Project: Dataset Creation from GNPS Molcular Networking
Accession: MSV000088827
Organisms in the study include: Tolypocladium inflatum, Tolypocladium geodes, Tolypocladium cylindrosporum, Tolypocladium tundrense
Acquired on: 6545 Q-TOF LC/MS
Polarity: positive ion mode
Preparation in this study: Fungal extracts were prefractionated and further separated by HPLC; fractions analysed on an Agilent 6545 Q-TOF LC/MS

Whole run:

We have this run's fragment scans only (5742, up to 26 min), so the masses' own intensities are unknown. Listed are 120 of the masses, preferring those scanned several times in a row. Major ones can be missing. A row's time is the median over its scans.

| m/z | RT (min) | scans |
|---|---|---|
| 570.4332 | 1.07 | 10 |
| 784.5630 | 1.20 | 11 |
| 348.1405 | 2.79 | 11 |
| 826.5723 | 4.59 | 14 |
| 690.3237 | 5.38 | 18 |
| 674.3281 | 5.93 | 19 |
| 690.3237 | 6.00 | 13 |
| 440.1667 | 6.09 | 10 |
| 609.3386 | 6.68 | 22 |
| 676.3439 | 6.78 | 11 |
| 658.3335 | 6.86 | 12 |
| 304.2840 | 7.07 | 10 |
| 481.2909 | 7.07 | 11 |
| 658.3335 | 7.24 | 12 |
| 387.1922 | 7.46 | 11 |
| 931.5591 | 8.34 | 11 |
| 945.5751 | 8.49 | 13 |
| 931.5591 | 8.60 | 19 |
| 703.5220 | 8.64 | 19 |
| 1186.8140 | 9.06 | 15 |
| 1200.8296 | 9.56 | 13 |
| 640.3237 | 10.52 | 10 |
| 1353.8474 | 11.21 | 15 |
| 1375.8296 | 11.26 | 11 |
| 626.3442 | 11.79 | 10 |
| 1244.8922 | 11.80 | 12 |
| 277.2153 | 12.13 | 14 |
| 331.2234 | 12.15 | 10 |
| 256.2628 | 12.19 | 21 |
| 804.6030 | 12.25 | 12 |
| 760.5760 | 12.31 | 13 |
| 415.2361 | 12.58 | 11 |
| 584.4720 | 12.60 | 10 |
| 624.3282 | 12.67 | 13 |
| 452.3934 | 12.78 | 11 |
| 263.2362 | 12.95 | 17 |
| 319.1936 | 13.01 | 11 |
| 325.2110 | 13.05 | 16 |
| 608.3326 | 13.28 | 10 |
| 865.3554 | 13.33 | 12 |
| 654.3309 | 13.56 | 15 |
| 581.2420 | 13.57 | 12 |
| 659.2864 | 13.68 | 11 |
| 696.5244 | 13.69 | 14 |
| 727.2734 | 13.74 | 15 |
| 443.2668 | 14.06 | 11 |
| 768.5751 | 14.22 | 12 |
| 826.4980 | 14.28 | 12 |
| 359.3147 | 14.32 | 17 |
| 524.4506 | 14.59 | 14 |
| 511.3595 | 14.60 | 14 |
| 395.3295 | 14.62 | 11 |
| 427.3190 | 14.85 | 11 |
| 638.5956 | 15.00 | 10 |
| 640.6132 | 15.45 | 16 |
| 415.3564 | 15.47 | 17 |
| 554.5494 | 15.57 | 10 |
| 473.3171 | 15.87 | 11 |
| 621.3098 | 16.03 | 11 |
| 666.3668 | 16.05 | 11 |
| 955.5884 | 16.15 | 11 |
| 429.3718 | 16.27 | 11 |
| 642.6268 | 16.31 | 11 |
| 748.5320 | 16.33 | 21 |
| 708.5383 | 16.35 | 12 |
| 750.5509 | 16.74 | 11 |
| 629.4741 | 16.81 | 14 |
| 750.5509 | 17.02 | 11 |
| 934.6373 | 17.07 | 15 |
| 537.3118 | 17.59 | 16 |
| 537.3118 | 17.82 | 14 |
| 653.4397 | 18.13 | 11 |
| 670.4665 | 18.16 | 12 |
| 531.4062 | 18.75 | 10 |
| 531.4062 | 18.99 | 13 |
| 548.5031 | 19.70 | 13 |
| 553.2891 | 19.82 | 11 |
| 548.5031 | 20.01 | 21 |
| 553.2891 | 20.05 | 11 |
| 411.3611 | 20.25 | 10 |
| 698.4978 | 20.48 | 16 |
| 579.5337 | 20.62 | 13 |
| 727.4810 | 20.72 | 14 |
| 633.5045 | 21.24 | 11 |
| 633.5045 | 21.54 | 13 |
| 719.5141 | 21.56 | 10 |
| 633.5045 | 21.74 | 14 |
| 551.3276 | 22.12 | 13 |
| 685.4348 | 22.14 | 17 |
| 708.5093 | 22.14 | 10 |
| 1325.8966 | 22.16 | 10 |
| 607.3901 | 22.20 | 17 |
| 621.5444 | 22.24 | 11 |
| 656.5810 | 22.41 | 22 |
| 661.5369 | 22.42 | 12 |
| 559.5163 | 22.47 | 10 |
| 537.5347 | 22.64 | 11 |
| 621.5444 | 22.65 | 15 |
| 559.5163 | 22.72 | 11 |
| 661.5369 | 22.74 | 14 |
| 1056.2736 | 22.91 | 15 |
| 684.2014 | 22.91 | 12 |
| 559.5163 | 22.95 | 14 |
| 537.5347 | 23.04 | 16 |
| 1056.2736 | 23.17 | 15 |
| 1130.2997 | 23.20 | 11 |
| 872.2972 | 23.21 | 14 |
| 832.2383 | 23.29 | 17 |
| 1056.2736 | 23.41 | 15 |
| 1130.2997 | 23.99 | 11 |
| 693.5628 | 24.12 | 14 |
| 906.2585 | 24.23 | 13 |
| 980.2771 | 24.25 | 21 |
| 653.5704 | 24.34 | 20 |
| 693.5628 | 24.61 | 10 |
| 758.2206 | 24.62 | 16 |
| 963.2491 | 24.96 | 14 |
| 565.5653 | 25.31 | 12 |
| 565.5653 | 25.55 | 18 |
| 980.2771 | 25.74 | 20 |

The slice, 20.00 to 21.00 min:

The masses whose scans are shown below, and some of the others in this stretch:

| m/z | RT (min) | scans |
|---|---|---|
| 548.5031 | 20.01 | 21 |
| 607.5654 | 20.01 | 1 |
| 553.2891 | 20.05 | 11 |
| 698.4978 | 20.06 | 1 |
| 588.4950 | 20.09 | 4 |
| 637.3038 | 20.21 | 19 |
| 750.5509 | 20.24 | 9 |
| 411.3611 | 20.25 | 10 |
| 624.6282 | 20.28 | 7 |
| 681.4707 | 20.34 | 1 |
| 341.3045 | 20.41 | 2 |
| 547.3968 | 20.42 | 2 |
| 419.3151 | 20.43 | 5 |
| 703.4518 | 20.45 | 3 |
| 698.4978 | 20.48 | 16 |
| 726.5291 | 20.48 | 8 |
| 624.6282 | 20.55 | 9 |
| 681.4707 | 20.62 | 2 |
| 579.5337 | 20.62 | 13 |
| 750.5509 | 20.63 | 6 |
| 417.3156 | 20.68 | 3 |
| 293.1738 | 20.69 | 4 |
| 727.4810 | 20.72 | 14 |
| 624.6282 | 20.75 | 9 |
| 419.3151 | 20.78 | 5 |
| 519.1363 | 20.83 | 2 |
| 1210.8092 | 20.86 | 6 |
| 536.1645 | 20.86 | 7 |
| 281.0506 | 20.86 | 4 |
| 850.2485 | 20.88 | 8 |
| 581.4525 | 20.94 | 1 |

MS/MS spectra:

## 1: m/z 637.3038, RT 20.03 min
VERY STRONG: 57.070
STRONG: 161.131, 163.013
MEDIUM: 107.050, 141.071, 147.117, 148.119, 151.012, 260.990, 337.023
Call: Tentatively Neomycin, NCC1OC(OC2C(CO)OC(OC3C(O)C(N)CC(N)C3OC3OC(CN)C(O)C(O)C3N)C2O)C(N)C(O)C1O or a related isomer (C23H46N6O13, [M+Na]+). This scan alone may not settle the call.
Peak assignments: 57.070 C4H9+; 107.050 C7H7O+; 147.117 C11H15+; 161.131 C12H17+

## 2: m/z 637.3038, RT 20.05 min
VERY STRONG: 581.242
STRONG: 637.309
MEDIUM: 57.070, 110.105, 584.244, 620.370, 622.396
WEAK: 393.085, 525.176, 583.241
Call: Neutral losses: C4H8 to 581.242. Small ions: 57.070 C4H9+.

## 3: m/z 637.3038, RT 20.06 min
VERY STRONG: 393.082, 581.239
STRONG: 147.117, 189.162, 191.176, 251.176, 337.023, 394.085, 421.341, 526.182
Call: Ion formula probably C23H46N6NaO13+. This scan alone may not settle the call.
Peak assignments: 147.117 C11H15+; 581.239 C19H38N6NaO13+

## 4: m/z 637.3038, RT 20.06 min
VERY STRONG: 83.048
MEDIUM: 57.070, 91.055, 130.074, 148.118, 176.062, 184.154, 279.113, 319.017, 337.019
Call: Tentatively Neomycin, NCC1OC(OC2C(CO)OC(OC3C(O)C(N)CC(N)C3OC3OC(CN)C(O)C(O)C3N)C2O)C(N)C(O)C1O or a related isomer (C23H46N6O13, [M+Na]+).
Peak assignments: 57.070 C4H9+; 91.055 C7H7+; 184.154 C6H19N5Na+

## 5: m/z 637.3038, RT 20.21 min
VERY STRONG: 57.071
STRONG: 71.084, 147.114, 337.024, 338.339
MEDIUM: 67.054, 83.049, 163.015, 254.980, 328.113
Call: Tentatively Neomycin, NCC1OC(OC2C(CO)OC(OC3C(O)C(N)CC(N)C3OC3OC(CN)C(O)C(O)C3N)C2O)C(N)C(O)C1O or a related isomer (C23H46N6O13, [M+Na]+). This scan alone may not settle the call.
Peak assignments: 57.071 C4H9+; 67.054 C5H7+; 83.049 C5H7O+

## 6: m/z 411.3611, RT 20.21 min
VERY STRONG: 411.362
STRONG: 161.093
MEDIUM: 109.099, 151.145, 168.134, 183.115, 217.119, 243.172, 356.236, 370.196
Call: Ion formula C29H47O+; adduct and structure open. This scan alone may not settle the call. Some main peaks are unassigned, so the spectrum may be mixed.

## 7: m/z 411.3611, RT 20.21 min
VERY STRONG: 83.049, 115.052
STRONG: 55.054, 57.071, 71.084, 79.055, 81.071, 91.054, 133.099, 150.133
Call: Small ions: 91.054 C7H7+, 81.071 C6H9+, 79.055 C6H7+, 71.084 C5H11+, 57.071 C4H9+, 55.054 C4H7+. Commonly read as 91.054 (benzyl or tropylium), though other structures fit.

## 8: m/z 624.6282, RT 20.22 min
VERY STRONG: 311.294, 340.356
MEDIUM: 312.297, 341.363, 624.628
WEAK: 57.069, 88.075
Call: Tentatively 2-[2-hydroxyethyl(octadecyl)amino]ethyl octadecanoate, CCCCCCCCCCCCCCCCCCN(CCO)CCOC(=O)CCCCCCCCCCCCCCCCC or a related isomer (C40H81NO3, [M+H]+).
Peak assignments: 57.069 C4H9+; 88.075 C4H10NO+; 311.294 C20H39O2+; 340.356 C22H46NO+; 624.628 C40H82NO3+ precursor

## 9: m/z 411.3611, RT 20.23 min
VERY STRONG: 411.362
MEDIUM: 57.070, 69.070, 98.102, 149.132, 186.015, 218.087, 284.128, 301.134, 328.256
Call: Ion formula C29H47O+; adduct and structure open. This scan alone may not settle the call.

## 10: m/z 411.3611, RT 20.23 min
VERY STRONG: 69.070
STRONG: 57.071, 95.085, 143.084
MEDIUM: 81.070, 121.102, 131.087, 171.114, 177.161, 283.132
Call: Ion formula probably C29H47O+.
Peak assignments: 57.071 C4H9+; 69.070 C5H9+; 81.070 C6H9+; 95.085 C7H11+

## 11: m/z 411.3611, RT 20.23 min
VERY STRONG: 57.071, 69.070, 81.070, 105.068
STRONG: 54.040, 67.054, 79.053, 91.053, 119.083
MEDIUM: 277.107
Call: C29H47O+; most likely C29H46O as [M+H]+. No structure assigned.

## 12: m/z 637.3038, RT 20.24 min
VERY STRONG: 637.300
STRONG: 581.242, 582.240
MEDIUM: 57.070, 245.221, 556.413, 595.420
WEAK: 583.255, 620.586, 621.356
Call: Ion formula probably C23H46N6NaO13+. This scan alone may not settle the call.

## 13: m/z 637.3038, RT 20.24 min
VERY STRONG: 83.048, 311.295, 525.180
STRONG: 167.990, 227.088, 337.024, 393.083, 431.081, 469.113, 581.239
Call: Ion formula probably C23H46N6NaO13+.
Peak assignments: 83.048 C5H7O+; 167.990 C4H3NNaO5+; 469.113 C11H22N6NaO13+; 581.239 C19H38N6NaO13+

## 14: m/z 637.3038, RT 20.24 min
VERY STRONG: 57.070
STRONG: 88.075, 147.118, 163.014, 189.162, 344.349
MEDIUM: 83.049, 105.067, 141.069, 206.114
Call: Tentatively Neomycin, NCC1OC(OC2C(CO)OC(OC3C(O)C(N)CC(N)C3OC3OC(CN)C(O)C(O)C3N)C2O)C(N)C(O)C1O or a related isomer (C23H46N6O13, [M+Na]+). This scan alone may not settle the call.
Peak assignments: 57.070 C4H9+; 83.049 C5H7O+; 88.075 C4H10NO+; 141.069 C11H9+; 147.118 C11H15+

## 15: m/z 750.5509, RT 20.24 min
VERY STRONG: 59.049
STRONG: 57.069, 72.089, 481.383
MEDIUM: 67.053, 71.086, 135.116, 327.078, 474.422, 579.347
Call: Small ions: 135.116 C10H15+, 71.086 C5H11+, 67.053 C5H7+, 59.049 C3H7O+, 57.069 C4H9+.

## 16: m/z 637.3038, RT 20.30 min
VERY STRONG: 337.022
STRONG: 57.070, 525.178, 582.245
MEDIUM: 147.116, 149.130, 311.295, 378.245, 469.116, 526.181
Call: Tentatively Neomycin, NCC1OC(OC2C(CO)OC(OC3C(O)C(N)CC(N)C3OC3OC(CN)C(O)C(O)C3N)C2O)C(N)C(O)C1O or a related isomer (C23H46N6O13, [M+Na]+). Likely class: Organooxygen compounds. This scan alone may not settle the call.
Peak assignments: 57.070 C4H9+; 147.116 C11H15+; 378.245 C17H33N5NaO3+; 525.178 C15H30N6NaO13+

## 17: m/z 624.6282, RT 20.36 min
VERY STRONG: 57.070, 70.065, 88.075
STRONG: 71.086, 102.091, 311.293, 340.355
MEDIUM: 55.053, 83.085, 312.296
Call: Ion formula C40H82NO3+; adduct and structure open.
Peak assignments: 55.053 C4H7+; 57.070 C4H9+; 70.065 C4H8N+; 71.086 C5H11+; 83.085 C6H11+; 88.075 C4H10NO+; 102.091 C5H12NO+; 311.293 C20H39O2+; 340.355 C22H46NO+
Structure candidates for C40H81NO3 [M+H]+, most likely first: 2-[2-hydroxyethyl(octadecyl)amino]ethyl octadecanoate, CCCCCCCCCCCCCCCCCCN(CCO)CCOC(=O)CCCCCCCCCCCCCCCCC: 0.48; something else: 0.52

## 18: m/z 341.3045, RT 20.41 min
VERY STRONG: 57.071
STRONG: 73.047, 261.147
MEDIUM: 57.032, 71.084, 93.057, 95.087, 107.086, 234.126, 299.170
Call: Ion formula C21H41O3+; adduct and structure open. Some main peaks are unassigned, so the spectrum may be mixed.

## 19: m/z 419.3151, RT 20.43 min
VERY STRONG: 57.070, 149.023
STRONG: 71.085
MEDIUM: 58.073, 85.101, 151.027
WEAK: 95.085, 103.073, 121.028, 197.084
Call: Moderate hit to Diisononyl phthalate, CC(C)CCCCCCOC(=O)c1ccccc1C(=O)OCCCCCCC(C)C; C26H42O4 as [M+H]+. The formula is firmer than the structure.
Peak assignments: 57.070 C4H9+; 71.085 C5H11+; 85.101 C6H13+; 121.028 C7H5O2+; 149.023 C8H5O3+

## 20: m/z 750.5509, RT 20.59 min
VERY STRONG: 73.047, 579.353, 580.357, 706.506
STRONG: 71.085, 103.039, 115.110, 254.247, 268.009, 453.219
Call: Small ions: 103.039 C4H7O3+, 71.085 C5H11+.

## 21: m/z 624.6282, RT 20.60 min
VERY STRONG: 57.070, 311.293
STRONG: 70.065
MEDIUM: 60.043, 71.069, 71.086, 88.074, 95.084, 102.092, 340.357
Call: Ion formula C40H82NO3+; adduct and structure open.
Peak assignments: 57.070 C4H9+; 70.065 C4H8N+; 71.086 C5H11+; 102.092 C5H12NO+; 311.293 C20H39O2+; 340.357 C22H46NO+
Structure candidates for C40H81NO3 [M+H]+, most likely first: 2-[2-hydroxyethyl(octadecyl)amino]ethyl octadecanoate, CCCCCCCCCCCCCCCCCCN(CCO)CCOC(=O)CCCCCCCCCCCCCCCCC: 0.48; something else: 0.52

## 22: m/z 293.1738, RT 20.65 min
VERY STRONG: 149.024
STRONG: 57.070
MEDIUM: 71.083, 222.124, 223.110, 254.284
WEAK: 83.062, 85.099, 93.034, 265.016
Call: C17H25O4+; most likely C17H24O4 as [M+H]+. No structure assigned.
Peak assignments: 57.070 C4H9+; 93.034 C6H5O+; 149.024 C8H5O3+; 222.124 C13H18O3+•; 223.110 C16H15O+
Structure candidates for C17H24O4 [M+H]+, most likely first: monoisononyl phthalate, CC(C)CCCCCCOC(=O)c1ccccc1C(=O)O: 0.12; 2-nonoxycarbonylbenzoic acid, CCCCCCCCCOC(=O)c1ccccc1C(=O)O: 0.04; something else: 0.84

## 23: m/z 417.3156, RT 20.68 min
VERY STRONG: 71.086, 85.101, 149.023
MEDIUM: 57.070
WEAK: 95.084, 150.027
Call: Small ions: 85.101 C6H13+, 71.086 C5H11+, 57.070 C4H9+.

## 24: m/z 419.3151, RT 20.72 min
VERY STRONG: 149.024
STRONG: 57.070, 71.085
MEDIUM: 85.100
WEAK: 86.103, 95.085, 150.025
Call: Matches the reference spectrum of Diisononyl phthalate. Formula C26H42O4, ion [M+H]+, structure CC(C)CCCCCCOC(=O)c1ccccc1C(=O)OCCCCCCC(C)C. No standard was run, so an isomer is possible.
Peak assignments: 57.070 C4H9+; 71.085 C5H11+; 85.100 C6H13+; 149.024 C8H5O3+

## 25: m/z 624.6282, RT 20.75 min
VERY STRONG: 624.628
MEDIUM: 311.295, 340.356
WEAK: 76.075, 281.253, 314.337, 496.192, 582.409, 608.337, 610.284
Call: Ion formula C40H82NO3+; adduct and structure open.
Peak assignments: 76.075 C3H10NO+; 311.295 C20H39O2+; 340.356 C22H46NO+; 624.628 C40H82NO3+ precursor
Structure candidates for C40H81NO3 [M+H]+, most likely first: 2-[2-hydroxyethyl(octadecyl)amino]ethyl octadecanoate, CCCCCCCCCCCCCCCCCCN(CCO)CCOC(=O)CCCCCCCCCCCCCCCCC: 0.17; something else: 0.83

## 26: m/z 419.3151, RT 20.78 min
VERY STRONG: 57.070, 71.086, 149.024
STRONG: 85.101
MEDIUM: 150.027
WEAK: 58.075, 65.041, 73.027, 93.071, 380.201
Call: Putatively Diisononyl phthalate (C26H42O4, [M+H]+): CC(C)CCCCCCOC(=O)c1ccccc1C(=O)OCCCCCCC(C)C Regioisomers cannot be ruled out by MS2.
Peak assignments: 57.070 C4H9+; 71.086 C5H11+; 85.101 C6H13+; 149.024 C8H5O3+

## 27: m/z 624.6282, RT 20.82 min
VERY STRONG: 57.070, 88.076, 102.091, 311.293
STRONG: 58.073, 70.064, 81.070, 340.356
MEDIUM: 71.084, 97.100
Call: Ion formula C40H82NO3+; adduct and structure open.
Peak assignments: 57.070 C4H9+; 81.070 C6H9+; 88.076 C4H10NO+; 102.091 C5H12NO+; 311.293 C20H39O2+; 340.356 C22H46NO+
Structure candidates for C40H81NO3 [M+H]+, most likely first: 2-[2-hydroxyethyl(octadecyl)amino]ethyl octadecanoate, CCCCCCCCCCCCCCCCCCN(CCO)CCOC(=O)CCCCCCCCCCCCCCCCC: 0.48; something else: 0.52

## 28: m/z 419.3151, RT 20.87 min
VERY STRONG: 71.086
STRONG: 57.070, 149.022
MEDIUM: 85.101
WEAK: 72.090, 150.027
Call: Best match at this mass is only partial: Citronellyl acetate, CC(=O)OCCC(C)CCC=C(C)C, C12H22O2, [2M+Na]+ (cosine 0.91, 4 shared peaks). Formula candidates: C26H43O4+, score 0.81. If right, neutral C26H42O4, [M+H]+. Assuming C26H43O4+: fragments: 149.022 C8H5O3+, 85.101 C6H13+, 71.086 C5H11+, 57.070 C4H9+.

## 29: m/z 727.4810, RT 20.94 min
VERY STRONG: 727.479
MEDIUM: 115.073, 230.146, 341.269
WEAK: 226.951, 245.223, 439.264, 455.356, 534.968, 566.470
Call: Ion formula probably C45H69NaO4P+. Another ion of the same compound would help confirm this.

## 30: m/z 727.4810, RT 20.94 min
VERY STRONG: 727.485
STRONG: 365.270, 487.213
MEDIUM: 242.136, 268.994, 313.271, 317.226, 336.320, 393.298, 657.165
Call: Ion formula probably C45H69NaO4P+. Another ion of the same compound would help confirm this.

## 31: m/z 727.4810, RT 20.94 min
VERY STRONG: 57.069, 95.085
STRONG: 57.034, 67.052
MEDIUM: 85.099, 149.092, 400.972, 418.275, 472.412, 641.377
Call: Ion formula probably C45H69NaO4P+. Another ion of the same compound would help confirm this.
Peak assignments: 57.034 C3H5O+; 57.069 C4H9+; 95.085 C7H11+

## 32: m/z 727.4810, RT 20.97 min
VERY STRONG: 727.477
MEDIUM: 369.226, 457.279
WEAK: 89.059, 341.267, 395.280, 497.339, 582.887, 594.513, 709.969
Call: Ion formula probably C45H69NaO4P+. Another ion of the same compound would help confirm this.

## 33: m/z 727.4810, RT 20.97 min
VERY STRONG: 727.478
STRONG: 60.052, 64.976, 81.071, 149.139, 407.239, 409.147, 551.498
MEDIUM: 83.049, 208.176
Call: Ion formula probably C45H69NaO4P+. Another ion of the same compound would help confirm this. Some main peaks are unassigned, so the spectrum may be mixed.

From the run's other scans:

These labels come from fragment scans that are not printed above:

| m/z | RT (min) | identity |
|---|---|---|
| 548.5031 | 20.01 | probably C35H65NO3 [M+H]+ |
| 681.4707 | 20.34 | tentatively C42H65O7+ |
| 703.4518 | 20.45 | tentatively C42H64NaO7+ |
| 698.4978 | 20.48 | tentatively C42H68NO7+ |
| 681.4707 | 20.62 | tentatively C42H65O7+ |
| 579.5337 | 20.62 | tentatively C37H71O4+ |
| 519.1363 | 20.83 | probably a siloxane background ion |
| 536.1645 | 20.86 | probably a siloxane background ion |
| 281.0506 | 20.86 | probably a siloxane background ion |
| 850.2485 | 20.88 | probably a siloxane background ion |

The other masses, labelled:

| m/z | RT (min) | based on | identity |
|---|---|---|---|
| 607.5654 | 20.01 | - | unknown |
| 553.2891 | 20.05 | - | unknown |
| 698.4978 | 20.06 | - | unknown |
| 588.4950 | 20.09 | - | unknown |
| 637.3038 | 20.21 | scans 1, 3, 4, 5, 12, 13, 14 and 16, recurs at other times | tentatively Neomycin or an isomer, C23H46N6O13 [M+Na]+ (perhaps background, or a peak's tail) |
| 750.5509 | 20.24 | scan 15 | unknown |
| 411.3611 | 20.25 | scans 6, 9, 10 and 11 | probably C29H46O [M+H]+ |
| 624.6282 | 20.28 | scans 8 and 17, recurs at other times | tentatively 2-[2-hydroxyethyl(octadecyl)amino]ethyl octadecanoate or an isomer, C40H81NO3 [M+H]+, usually a lab contaminant (perhaps background, or a peak's tail) |
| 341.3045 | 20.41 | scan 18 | probably C21H41O3+ (the spectrum may be mixed) |
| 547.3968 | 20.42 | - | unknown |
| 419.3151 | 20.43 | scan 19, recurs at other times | tentatively Diisononyl phthalate or an isomer, C26H42O4 [M+H]+, usually a lab contaminant (perhaps background, or a peak's tail) |
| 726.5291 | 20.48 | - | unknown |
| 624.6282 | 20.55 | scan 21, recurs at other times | C40H82NO3+ (perhaps background, or a peak's tail) |
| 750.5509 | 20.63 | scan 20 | unknown |
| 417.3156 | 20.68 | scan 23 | unknown |
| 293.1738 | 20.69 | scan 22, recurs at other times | probably C17H24O4 [M+H]+ (perhaps background, or a peak's tail) |
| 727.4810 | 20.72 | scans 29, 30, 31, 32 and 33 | tentatively C45H69NaO4P+ |
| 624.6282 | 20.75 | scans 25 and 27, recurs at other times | C40H82NO3+ (perhaps background, or a peak's tail) |
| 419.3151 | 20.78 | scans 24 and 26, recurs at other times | putatively Diisononyl phthalate or an isomer, C26H42O4 [M+H]+, usually a lab contaminant (perhaps background, or a peak's tail) |
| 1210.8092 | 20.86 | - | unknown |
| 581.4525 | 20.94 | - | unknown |